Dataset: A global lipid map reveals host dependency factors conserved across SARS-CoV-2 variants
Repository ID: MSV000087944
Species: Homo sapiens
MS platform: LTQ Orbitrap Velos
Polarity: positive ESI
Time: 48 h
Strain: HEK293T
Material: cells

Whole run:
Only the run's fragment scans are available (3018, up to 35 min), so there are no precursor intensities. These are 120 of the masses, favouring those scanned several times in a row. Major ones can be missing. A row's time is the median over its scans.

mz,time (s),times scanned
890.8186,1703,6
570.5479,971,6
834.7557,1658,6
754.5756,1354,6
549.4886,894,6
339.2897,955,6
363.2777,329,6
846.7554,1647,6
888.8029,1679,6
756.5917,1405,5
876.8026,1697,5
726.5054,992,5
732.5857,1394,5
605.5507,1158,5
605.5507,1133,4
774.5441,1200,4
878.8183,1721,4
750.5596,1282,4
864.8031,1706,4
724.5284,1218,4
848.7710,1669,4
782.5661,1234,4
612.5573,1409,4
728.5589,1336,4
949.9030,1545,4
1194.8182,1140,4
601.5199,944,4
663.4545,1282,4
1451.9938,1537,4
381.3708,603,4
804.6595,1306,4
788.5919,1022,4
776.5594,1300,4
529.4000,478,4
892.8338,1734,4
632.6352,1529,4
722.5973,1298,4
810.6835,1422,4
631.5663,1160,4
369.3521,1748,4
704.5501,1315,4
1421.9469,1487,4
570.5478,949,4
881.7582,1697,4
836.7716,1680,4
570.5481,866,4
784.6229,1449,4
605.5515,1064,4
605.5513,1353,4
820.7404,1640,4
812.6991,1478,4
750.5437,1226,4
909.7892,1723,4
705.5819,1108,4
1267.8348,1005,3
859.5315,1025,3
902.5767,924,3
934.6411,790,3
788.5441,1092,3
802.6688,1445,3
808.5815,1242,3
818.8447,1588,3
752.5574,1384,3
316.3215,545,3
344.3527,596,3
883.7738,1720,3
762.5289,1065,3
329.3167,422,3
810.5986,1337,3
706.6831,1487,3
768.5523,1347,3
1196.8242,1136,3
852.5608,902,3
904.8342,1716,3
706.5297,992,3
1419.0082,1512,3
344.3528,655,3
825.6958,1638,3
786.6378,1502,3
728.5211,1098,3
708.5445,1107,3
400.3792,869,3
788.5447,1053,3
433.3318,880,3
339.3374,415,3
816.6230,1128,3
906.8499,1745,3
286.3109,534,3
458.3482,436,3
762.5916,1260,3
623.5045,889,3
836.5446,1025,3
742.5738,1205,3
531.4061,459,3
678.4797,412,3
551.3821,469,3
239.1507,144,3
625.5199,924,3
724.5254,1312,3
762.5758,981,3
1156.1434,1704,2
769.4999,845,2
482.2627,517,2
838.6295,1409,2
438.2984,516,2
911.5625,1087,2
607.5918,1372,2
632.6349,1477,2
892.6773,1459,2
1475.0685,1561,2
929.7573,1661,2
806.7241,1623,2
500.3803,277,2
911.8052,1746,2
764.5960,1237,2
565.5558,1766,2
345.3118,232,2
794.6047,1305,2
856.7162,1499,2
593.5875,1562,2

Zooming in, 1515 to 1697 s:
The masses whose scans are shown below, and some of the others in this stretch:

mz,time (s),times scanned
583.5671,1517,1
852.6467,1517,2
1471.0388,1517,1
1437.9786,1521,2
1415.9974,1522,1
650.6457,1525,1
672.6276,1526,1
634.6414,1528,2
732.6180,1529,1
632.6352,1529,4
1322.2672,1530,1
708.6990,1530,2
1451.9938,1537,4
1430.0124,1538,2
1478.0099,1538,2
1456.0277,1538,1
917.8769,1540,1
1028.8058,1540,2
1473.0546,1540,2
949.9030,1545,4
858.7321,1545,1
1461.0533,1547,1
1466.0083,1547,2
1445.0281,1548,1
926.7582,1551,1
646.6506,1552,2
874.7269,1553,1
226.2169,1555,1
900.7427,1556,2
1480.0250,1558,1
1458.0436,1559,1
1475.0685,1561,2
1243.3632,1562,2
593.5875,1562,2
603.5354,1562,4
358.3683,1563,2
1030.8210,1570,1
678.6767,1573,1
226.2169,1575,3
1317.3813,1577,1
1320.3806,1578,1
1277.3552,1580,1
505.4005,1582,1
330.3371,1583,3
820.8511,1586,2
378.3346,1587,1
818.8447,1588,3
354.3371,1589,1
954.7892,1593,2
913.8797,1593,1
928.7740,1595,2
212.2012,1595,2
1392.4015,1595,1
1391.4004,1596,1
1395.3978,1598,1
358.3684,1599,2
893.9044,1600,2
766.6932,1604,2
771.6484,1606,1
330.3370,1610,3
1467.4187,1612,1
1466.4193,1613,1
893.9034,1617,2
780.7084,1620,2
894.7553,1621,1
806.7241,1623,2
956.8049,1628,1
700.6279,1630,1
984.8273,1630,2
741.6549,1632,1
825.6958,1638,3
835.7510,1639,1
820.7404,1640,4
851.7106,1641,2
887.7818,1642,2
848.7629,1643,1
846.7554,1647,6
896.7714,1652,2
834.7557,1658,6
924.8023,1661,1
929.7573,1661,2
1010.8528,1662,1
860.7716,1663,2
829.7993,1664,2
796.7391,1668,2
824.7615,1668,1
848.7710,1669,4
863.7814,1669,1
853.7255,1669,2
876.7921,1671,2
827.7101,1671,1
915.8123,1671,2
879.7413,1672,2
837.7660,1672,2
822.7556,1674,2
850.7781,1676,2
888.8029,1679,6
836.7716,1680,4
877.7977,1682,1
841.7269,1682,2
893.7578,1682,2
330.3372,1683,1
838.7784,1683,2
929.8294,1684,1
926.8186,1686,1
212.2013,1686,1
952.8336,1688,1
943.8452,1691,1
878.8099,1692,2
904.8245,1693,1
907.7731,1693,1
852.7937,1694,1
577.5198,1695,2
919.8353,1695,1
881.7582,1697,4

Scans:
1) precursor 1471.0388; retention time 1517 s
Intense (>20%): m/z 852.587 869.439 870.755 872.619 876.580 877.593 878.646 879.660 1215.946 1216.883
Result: Best ion formula, uncertain: C81H150NO17P2+. Much of the strong signal is not assigned to this ion.

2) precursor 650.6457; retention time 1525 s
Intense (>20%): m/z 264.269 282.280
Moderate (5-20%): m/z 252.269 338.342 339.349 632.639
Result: Fragments are those of a ceramide. Mass fits Cer 18:1;O2/24:0, C42H83NO3, as [M+H]+.
Assigned peaks:
- 252.269 C17H34N+
- 264.269 C18H34N+
- 282.280 C18H36NO+
- 338.342 C22H44NO+

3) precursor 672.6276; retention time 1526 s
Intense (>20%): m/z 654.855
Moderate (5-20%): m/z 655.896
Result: Appears at about the same time as scan 2, and the two masses fit one molecule, C42H83NO3, as [M+H]+ there and [M+Na]+ here. That would make the ion C42H83NNaO3+.

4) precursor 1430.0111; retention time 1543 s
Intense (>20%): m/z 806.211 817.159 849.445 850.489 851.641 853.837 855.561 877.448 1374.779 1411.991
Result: Best ion formula, uncertain: C79H147O17P2+. Another ion of the same compound would help confirm this. Much of the strong signal is not assigned to this ion.

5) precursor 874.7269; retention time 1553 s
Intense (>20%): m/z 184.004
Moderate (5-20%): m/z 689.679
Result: Composition C50H101NO8P+; not identified further. A better scan would help confirm this.

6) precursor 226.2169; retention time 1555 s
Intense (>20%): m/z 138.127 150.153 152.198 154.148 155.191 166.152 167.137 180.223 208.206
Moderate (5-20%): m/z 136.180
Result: Best ion formula, uncertain: C14H28NO+. A better scan would help confirm this. Much of the strong signal is not assigned to this ion.

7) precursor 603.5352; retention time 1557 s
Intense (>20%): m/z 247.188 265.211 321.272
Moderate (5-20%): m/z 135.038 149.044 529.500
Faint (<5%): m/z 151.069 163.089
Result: Best ion formula, uncertain: C39H71O4+. A better scan would help confirm this. Much of the strong signal is not assigned to this ion.

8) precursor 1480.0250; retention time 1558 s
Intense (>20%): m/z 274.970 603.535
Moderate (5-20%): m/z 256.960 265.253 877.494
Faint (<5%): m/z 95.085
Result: Ion C81H150NaO17P2+, likely [M+Na]+ of C81H150O17P2; structure open. Likely class: Glycerophospholipids.
Assigned peaks:
- 95.085 C7H11+
- 256.960 C3H8NaO8P2+
- 265.253 C18H33O+
- 274.970 C3H10NaO9P2+

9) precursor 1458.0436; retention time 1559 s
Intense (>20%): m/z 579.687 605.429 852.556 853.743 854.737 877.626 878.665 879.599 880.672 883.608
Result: Appears at about the same time as scan 8, and together they fit one molecule, C81H150O17P2, as [M+Na]+ there and [M+H]+ here. That would make the ion C81H151O17P2+.

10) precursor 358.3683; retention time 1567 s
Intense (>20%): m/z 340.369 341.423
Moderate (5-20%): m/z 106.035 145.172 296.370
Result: Best ion formula, uncertain: C22H48NO2+.

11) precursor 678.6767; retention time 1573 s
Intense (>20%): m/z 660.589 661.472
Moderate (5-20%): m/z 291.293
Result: Best ion formula, uncertain: C44H88NO3+. A better scan would help confirm this. Much of the strong signal is not assigned to this ion.

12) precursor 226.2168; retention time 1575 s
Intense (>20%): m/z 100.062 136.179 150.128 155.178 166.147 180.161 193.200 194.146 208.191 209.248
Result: Best ion formula, uncertain: C14H28NO+. A better scan would help confirm this. Much of the strong signal is not assigned to this ion.

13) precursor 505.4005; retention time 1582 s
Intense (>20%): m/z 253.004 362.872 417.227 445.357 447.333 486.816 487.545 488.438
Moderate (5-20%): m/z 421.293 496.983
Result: Best ion formula, uncertain: C30H53N2O4+. A better scan would help confirm this. Much of the strong signal is not assigned to this ion.

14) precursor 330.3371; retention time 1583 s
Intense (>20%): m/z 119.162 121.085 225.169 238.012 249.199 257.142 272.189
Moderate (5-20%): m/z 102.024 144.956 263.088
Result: Composition C20H44NO2+; not identified further. Much of the strong signal is not assigned to this ion.

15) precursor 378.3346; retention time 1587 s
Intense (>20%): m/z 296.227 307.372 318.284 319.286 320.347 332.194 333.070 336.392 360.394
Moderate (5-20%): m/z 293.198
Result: Composition C22H45NNaO2+; not identified further. Another ion of the same compound would help confirm this. Much of the strong signal is not assigned to this ion.

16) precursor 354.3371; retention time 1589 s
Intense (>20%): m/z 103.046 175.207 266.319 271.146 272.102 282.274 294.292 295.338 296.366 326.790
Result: Composition C22H44NO2+; not identified further. Much of the strong signal is not assigned to this ion.

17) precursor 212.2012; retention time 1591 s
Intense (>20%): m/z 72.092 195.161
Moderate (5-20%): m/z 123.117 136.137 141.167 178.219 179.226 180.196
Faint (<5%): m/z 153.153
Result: Best ion formula, uncertain: C13H26NO+. A better scan would help confirm this.

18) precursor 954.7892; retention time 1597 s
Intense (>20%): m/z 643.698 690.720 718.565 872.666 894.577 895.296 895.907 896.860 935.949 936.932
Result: Best ion formula, uncertain: C56H109NO8P+. Another ion of the same compound would help confirm this.

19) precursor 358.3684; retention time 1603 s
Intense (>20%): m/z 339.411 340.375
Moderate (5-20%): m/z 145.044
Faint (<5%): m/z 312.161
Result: Best ion formula, uncertain: C22H48NO2+. Much of the strong signal is not assigned to this ion.

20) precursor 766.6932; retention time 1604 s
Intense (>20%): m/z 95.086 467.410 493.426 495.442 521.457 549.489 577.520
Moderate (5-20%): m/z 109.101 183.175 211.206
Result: Lipid: TG 44:1 (C47H88O6, [M+NH4]+).
Assigned peaks:
- 95.086 C7H11+
- 109.101 C8H13+
- 183.175 C12H23O+
- 211.206 C14H27O+
- 467.410 C29H55O4+
- 493.426 C31H57O4+
- 495.442 C31H59O4+
- 521.457 C33H61O4+
- 549.489 C35H65O4+
- 577.520 C37H69O4+

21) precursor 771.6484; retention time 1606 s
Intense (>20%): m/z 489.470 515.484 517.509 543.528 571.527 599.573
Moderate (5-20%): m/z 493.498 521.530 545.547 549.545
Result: Elutes with scan 20, and together they fit one molecule, C47H88O6, as [M+NH4]+ there and [M+Na]+ here. So this ion is probably C47H88NaO6+.

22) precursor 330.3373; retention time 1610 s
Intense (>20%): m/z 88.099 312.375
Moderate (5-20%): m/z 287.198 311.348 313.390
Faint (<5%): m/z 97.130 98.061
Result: Best ion formula, uncertain: C20H44NO2+. Much of the strong signal is not assigned to this ion.

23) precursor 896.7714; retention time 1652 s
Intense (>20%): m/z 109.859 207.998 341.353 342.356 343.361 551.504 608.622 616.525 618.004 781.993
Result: Composition C57H102NO6+; not identified further.

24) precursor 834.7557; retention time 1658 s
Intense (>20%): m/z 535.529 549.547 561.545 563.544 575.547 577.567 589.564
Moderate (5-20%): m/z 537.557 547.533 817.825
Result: Composition C52H100NO6+; not identified further. A better scan would help confirm this.

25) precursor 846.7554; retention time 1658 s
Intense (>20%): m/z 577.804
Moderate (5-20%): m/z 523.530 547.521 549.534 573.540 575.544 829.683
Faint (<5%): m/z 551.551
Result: Best ion formula, uncertain: C53H100NO6+. Much of the strong signal is not assigned to this ion.

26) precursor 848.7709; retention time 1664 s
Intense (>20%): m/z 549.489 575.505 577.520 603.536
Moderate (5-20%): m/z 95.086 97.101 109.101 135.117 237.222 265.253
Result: triacylglycerol; TG 50:2; C53H98O6; [M+NH4]+.
Assigned peaks:
- 95.086 C7H11+
- 97.101 C7H13+
- 109.101 C8H13+
- 135.117 C10H15+
- 237.222 C16H29O+
- 265.253 C18H33O+
- 549.489 C35H65O4+
- 575.505 C37H67O4+
- 577.520 C37H69O4+
- 603.536 C39H71O4+

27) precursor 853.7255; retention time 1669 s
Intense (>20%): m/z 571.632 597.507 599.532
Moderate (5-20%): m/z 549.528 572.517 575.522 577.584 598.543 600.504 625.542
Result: Comes out with scan 26, and the two masses fit one molecule, C53H98O6, as [M+NH4]+ there and [M+Na]+ here. So this ion is probably C53H98NaO6+.

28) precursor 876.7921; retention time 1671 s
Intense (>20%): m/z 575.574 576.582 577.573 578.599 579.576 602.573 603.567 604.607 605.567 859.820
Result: Composition C55H104NO6+; not identified further. What was isolated is the M+2 isotope of that ion.

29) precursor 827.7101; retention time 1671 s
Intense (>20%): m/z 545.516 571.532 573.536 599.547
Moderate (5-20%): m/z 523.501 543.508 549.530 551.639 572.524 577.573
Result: Ion C51H96NaO6+, likely [M+Na]+ of C51H96O6; structure open. Likely class: Glycerolipids. A better scan would help confirm this.
Assigned peaks:
- 545.516 C33H69O5+
- 571.532 C35H71O5+

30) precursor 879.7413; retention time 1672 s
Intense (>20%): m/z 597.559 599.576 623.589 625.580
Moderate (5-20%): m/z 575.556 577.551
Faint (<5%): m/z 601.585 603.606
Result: Ion C55H100NaO6+, likely [M+Na]+ of C55H100O6; structure open. Likely class: Glycerolipids. A better scan would help confirm this.
Assigned peaks:
- 575.556 C42H71+
- 597.559 C39H74NaO2+
- 603.606 C39H80NaO2+
- 625.580 C39H77O5+

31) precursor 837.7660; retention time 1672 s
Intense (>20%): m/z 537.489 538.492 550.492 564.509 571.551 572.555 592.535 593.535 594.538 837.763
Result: Best ion formula, uncertain: C51H101N2O6+. Another ion of the same compound would help confirm this.

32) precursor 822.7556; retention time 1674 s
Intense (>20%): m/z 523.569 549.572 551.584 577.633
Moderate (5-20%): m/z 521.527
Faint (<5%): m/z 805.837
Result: Appears at about the same time as scan 29, and together they fit one molecule, C51H96O6, as [M+Na]+ there and [M+NH4]+ here. The ion is then C51H100NO6+.

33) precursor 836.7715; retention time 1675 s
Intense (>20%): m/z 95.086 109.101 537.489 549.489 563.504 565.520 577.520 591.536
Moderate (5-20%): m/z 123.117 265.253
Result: Lipid: TG 49:1 (C52H98O6, [M+NH4]+). Sum composition; the individual chains are not resolved.
Assigned peaks:
- 95.086 C7H11+
- 109.101 C8H13+
- 123.117 C9H15+
- 265.253 C18H33O+
- 537.489 C34H65O4+
- 549.489 C35H65O4+
- 563.504 C36H67O4+
- 565.520 C36H69O4+
- 577.520 C37H69O4+
- 591.536 C38H71O4+

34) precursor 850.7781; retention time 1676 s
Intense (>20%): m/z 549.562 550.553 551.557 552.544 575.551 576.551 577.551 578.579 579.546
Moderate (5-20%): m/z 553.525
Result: Composition C53H102NO6+; not identified further. What was isolated is the M+2 isotope of that ion.

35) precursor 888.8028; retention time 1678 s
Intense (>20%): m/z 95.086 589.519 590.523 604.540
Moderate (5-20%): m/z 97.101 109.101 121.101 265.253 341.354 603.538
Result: triacylglycerol; TG 53:3; C56H102O6; [M+NH4]+. Sum composition; the individual chains are not resolved.
Assigned peaks:
- 95.086 C7H11+
- 97.101 C7H13+
- 109.101 C8H13+
- 121.101 C9H13+
- 265.253 C18H33O+
- 589.519 C38H69O4+

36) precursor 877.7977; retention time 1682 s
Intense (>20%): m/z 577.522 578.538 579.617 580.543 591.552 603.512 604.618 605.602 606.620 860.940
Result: Best ion formula, uncertain: C54H105N2O6+. Another ion of the same compound would help confirm this.

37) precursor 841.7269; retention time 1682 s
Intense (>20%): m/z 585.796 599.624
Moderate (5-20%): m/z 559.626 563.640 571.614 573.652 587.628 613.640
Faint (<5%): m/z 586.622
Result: Comes out with scan 33, and together they fit one molecule, C52H98O6, as [M+NH4]+ there and [M+Na]+ here. The ion is then C52H98NaO6+.

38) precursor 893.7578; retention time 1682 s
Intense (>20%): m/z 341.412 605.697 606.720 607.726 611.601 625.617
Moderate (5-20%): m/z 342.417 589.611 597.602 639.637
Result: Comes out with scan 35, and together they fit one molecule, C56H102O6, as [M+NH4]+ there and [M+Na]+ here. That would make the ion C56H102NaO6+.

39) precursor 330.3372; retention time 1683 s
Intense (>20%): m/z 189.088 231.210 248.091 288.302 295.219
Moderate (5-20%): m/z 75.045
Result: Best ion formula, uncertain: C20H44NO2+. Much of the strong signal is not assigned to this ion.

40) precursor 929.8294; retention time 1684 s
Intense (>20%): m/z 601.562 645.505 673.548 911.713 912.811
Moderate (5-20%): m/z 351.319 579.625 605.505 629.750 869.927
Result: Best ion formula, uncertain: C58H109N2O6+. Another ion of the same compound would help confirm this.

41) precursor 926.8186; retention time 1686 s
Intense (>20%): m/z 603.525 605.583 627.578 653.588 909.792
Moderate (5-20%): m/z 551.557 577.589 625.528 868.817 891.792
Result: Ion C59H108NO6+, likely [M+NH4]+ of C59H104O6; structure open. Likely class: Glycerolipids.
Assigned peaks:
- 551.557 C40H71+
- 653.588 C44H77O3+
- 909.792 C59H105O6+ (NH3 lost)

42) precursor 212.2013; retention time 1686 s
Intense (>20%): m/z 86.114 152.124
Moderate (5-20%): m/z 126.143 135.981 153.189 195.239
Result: Best ion formula, uncertain: C13H26NO+. A better scan would help confirm this. Much of the strong signal is not assigned to this ion.

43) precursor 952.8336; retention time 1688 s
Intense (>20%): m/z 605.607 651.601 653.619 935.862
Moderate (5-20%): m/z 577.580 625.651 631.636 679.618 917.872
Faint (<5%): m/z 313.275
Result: Composition C61H110NO6+; not identified further. A better scan would help confirm this.

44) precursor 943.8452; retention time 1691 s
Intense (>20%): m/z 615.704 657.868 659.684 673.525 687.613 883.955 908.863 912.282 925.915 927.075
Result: Best ion formula, uncertain: C59H111N2O6+. Another ion of the same compound would help confirm this.

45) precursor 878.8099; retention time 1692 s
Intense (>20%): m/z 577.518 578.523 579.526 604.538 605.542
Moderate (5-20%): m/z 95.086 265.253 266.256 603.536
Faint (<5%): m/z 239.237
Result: Best ion formula, uncertain: C55H106NO6+. What was isolated is the M+2 isotope of that ion.

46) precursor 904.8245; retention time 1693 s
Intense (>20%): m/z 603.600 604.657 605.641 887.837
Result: Composition C57H108NO6+; not identified further. What was isolated is the M+2 isotope of that ion.

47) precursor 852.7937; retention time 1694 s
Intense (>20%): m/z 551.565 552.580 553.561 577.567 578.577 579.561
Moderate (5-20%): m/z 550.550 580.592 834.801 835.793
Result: Best ion formula, uncertain: C53H104NO6+. What was isolated is the M+2 isotope of that ion.

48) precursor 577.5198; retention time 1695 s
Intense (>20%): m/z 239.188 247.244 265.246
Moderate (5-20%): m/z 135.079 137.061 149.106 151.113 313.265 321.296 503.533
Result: Best ion formula, uncertain: C37H69O4+. A better scan would help confirm this. Much of the strong signal is not assigned to this ion.

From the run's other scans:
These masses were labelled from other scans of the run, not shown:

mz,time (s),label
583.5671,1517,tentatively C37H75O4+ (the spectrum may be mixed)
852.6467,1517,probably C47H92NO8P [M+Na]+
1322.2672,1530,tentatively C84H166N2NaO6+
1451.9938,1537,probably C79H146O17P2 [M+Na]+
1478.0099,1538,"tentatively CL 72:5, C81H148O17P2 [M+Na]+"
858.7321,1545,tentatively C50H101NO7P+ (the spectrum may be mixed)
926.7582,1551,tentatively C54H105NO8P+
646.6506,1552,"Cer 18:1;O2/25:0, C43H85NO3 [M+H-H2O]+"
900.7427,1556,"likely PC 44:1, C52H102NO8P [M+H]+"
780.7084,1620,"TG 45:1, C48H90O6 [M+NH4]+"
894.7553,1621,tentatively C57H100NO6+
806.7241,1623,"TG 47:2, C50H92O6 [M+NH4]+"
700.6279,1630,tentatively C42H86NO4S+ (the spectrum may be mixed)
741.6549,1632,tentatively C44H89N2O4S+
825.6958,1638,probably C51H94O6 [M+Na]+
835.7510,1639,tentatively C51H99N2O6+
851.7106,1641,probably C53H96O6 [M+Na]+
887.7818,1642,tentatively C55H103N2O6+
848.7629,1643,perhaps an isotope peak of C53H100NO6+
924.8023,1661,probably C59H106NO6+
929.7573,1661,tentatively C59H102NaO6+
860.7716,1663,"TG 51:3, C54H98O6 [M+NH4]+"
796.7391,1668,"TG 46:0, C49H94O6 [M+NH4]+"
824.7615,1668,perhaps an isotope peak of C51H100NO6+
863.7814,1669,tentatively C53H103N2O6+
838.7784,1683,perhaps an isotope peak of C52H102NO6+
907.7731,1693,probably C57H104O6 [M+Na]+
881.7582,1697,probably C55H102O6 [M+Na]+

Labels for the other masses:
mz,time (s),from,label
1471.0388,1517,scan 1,tentatively C81H150NO17P2+ (the spectrum may be mixed)
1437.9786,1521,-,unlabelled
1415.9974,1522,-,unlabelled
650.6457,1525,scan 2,"Cer 18:1;O2/24:0, C42H83NO3 [M+H]+"
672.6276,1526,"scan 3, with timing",probably [M+Na]+ of the molecule that gives 650.6457 (Cer 18:1;O2/24:0)
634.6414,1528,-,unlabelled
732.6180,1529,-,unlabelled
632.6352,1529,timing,probably [M+H-H2O]+ of the molecule that gives 650.6457 (Cer 18:1;O2/24:0)
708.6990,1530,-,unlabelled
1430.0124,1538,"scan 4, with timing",probably [M+H]+ of the molecule that gives 1451.9938 (C79H146O17P2)
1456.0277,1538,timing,probably [M+H]+ of the molecule that gives 1478.0099 (tentatively CL 72:5)
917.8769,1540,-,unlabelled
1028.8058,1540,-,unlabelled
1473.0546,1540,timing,probably [M+NH4]+ of the molecule that gives 1478.0099 (tentatively CL 72:5)
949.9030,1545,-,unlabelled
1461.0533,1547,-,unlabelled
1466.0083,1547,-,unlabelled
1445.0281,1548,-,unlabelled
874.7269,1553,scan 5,probably C50H101NO8P+
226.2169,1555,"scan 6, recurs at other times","tentatively C14H28NO+ (the spectrum may be mixed) (perhaps background, or a peak's tail)"
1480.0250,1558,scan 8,probably C81H150O17P2 [M+Na]+
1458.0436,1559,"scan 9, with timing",probably [M+H]+ of the molecule that gives 1480.0250 (C81H150O17P2)
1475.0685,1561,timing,probably [M+NH4]+ of the molecule that gives 1480.0250 (C81H150O17P2)
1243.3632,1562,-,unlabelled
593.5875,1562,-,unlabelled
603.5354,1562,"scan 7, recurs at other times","tentatively C39H71O4+ (the spectrum may be mixed) (perhaps background, or a peak's tail)"
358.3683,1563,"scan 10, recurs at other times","tentatively C22H48NO2+ (perhaps background, or a peak's tail)"
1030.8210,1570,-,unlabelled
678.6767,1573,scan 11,tentatively C44H88NO3+ (the spectrum may be mixed)
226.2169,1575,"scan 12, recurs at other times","tentatively C14H28NO+ (the spectrum may be mixed) (perhaps background, or a peak's tail)"
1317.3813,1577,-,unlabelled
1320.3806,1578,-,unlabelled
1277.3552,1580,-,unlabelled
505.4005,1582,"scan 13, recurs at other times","tentatively C30H53N2O4+ (the spectrum may be mixed) (perhaps background, or a peak's tail)"
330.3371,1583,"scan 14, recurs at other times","probably C20H44NO2+ (the spectrum may be mixed) (perhaps background, or a peak's tail)"
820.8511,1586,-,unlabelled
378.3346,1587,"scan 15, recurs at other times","probably C22H45NNaO2+ (the spectrum may be mixed) (perhaps background, or a peak's tail)"
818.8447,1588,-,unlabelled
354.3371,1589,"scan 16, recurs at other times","probably C22H44NO2+ (the spectrum may be mixed) (perhaps background, or a peak's tail)"
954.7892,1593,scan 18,tentatively C56H109NO8P+
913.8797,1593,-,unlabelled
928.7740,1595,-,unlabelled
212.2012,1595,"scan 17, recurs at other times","tentatively C13H26NO+ (perhaps background, or a peak's tail)"
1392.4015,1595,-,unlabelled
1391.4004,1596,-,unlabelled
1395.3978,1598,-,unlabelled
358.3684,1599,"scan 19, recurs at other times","tentatively C22H48NO2+ (the spectrum may be mixed) (perhaps background, or a peak's tail)"
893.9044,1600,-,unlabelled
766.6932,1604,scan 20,"TG 44:1, C47H88O6 [M+NH4]+"
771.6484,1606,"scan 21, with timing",probably [M+Na]+ of the molecule that gives 766.6932 (TG 44:1)
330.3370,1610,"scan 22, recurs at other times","tentatively C20H44NO2+ (the spectrum may be mixed) (perhaps background, or a peak's tail)"
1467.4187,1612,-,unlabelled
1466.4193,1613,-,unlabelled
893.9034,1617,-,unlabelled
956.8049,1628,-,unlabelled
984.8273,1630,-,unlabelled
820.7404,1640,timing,probably [M+NH4]+ of the molecule that gives 825.6958 (C51H94O6)
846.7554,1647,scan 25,tentatively C53H100NO6+ (the spectrum may be mixed)
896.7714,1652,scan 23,probably C57H102NO6+
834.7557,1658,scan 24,probably C52H100NO6+
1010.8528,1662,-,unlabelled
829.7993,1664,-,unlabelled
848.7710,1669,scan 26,"TG 50:2, C53H98O6 [M+NH4]+"
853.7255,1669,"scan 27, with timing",probably [M+Na]+ of the molecule that gives 848.7710 (TG 50:2)
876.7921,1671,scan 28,perhaps an isotope peak of C55H104NO6+
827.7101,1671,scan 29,probably C51H96O6 [M+Na]+
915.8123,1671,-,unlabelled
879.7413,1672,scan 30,probably C55H100O6 [M+Na]+
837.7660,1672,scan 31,tentatively C51H101N2O6+
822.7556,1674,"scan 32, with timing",probably [M+NH4]+ of the molecule that gives 827.7101 (C51H96O6)
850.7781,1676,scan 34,perhaps an isotope peak of C53H102NO6+
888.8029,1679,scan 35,"TG 53:3, C56H102O6 [M+NH4]+"
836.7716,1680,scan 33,"TG 49:1, C52H98O6 [M+NH4]+"
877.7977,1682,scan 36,tentatively C54H105N2O6+
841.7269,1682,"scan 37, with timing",probably [M+Na]+ of the molecule that gives 836.7716 (TG 49:1)
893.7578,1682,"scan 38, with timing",probably [M+Na]+ of the molecule that gives 888.8029 (TG 53:3)
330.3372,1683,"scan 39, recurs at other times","tentatively C20H44NO2+ (the spectrum may be mixed) (perhaps background, or a peak's tail)"
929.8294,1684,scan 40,tentatively C58H109N2O6+
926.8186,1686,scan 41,probably C59H104O6 [M+NH4]+
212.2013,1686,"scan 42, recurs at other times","tentatively C13H26NO+ (the spectrum may be mixed) (perhaps background, or a peak's tail)"
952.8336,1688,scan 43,probably C61H110NO6+
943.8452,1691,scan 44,tentatively C59H111N2O6+
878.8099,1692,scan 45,perhaps an isotope peak of C55H106NO6+
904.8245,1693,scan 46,perhaps an isotope peak of C57H108NO6+
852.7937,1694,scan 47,perhaps an isotope peak of C53H104NO6+
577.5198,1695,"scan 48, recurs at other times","tentatively C37H69O4+ (the spectrum may be mixed) (perhaps background, or a peak's tail)"
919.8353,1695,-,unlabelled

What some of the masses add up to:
- At 1525 s, 3 masses probably come from one molecule, Cer 18:1;O2/24:0 (C42H83NO3): 650.6457 [M+H]+, 672.6276 [M+Na]+ and 632.6352 [M+H-H2O]+.
- At 1537 s, 2 masses probably come from one molecule, C79H146O17P2: 1451.9938 [M+Na]+ and 1430.0124 [M+H]+.
- At 1538 s, 3 masses probably come from one molecule, tentatively CL 72:5 (C81H148O17P2): 1478.0099 [M+Na]+, 1456.0277 [M+H]+ and 1473.0546 [M+NH4]+.
- At 1558 s, 3 masses probably come from one molecule, C81H150O17P2: 1480.0250 [M+Na]+, 1458.0436 [M+H]+ and 1475.0685 [M+NH4]+.
- At 1604 s, 2 masses probably come from one molecule, TG 44:1 (C47H88O6): 766.6932 [M+NH4]+ and 771.6484 [M+Na]+.
- At 1638 s, 2 masses probably come from one molecule, C51H94O6: 825.6958 [M+Na]+ and 820.7404 [M+NH4]+.
- At 1669 s, 2 masses probably come from one molecule, TG 50:2 (C53H98O6): 848.7710 [M+NH4]+ and 853.7255 [M+Na]+.
- At 1671 s, 2 masses probably come from one molecule, C51H96O6: 827.7101 [M+Na]+ and 822.7556 [M+NH4]+.
- At 1679 s, 2 masses probably come from one molecule, TG 53:3 (C56H102O6): 888.8029 [M+NH4]+ and 893.7578 [M+Na]+.
- At 1680 s, 2 masses probably come from one molecule, TG 49:1 (C52H98O6): 836.7716 [M+NH4]+ and 841.7269 [M+Na]+.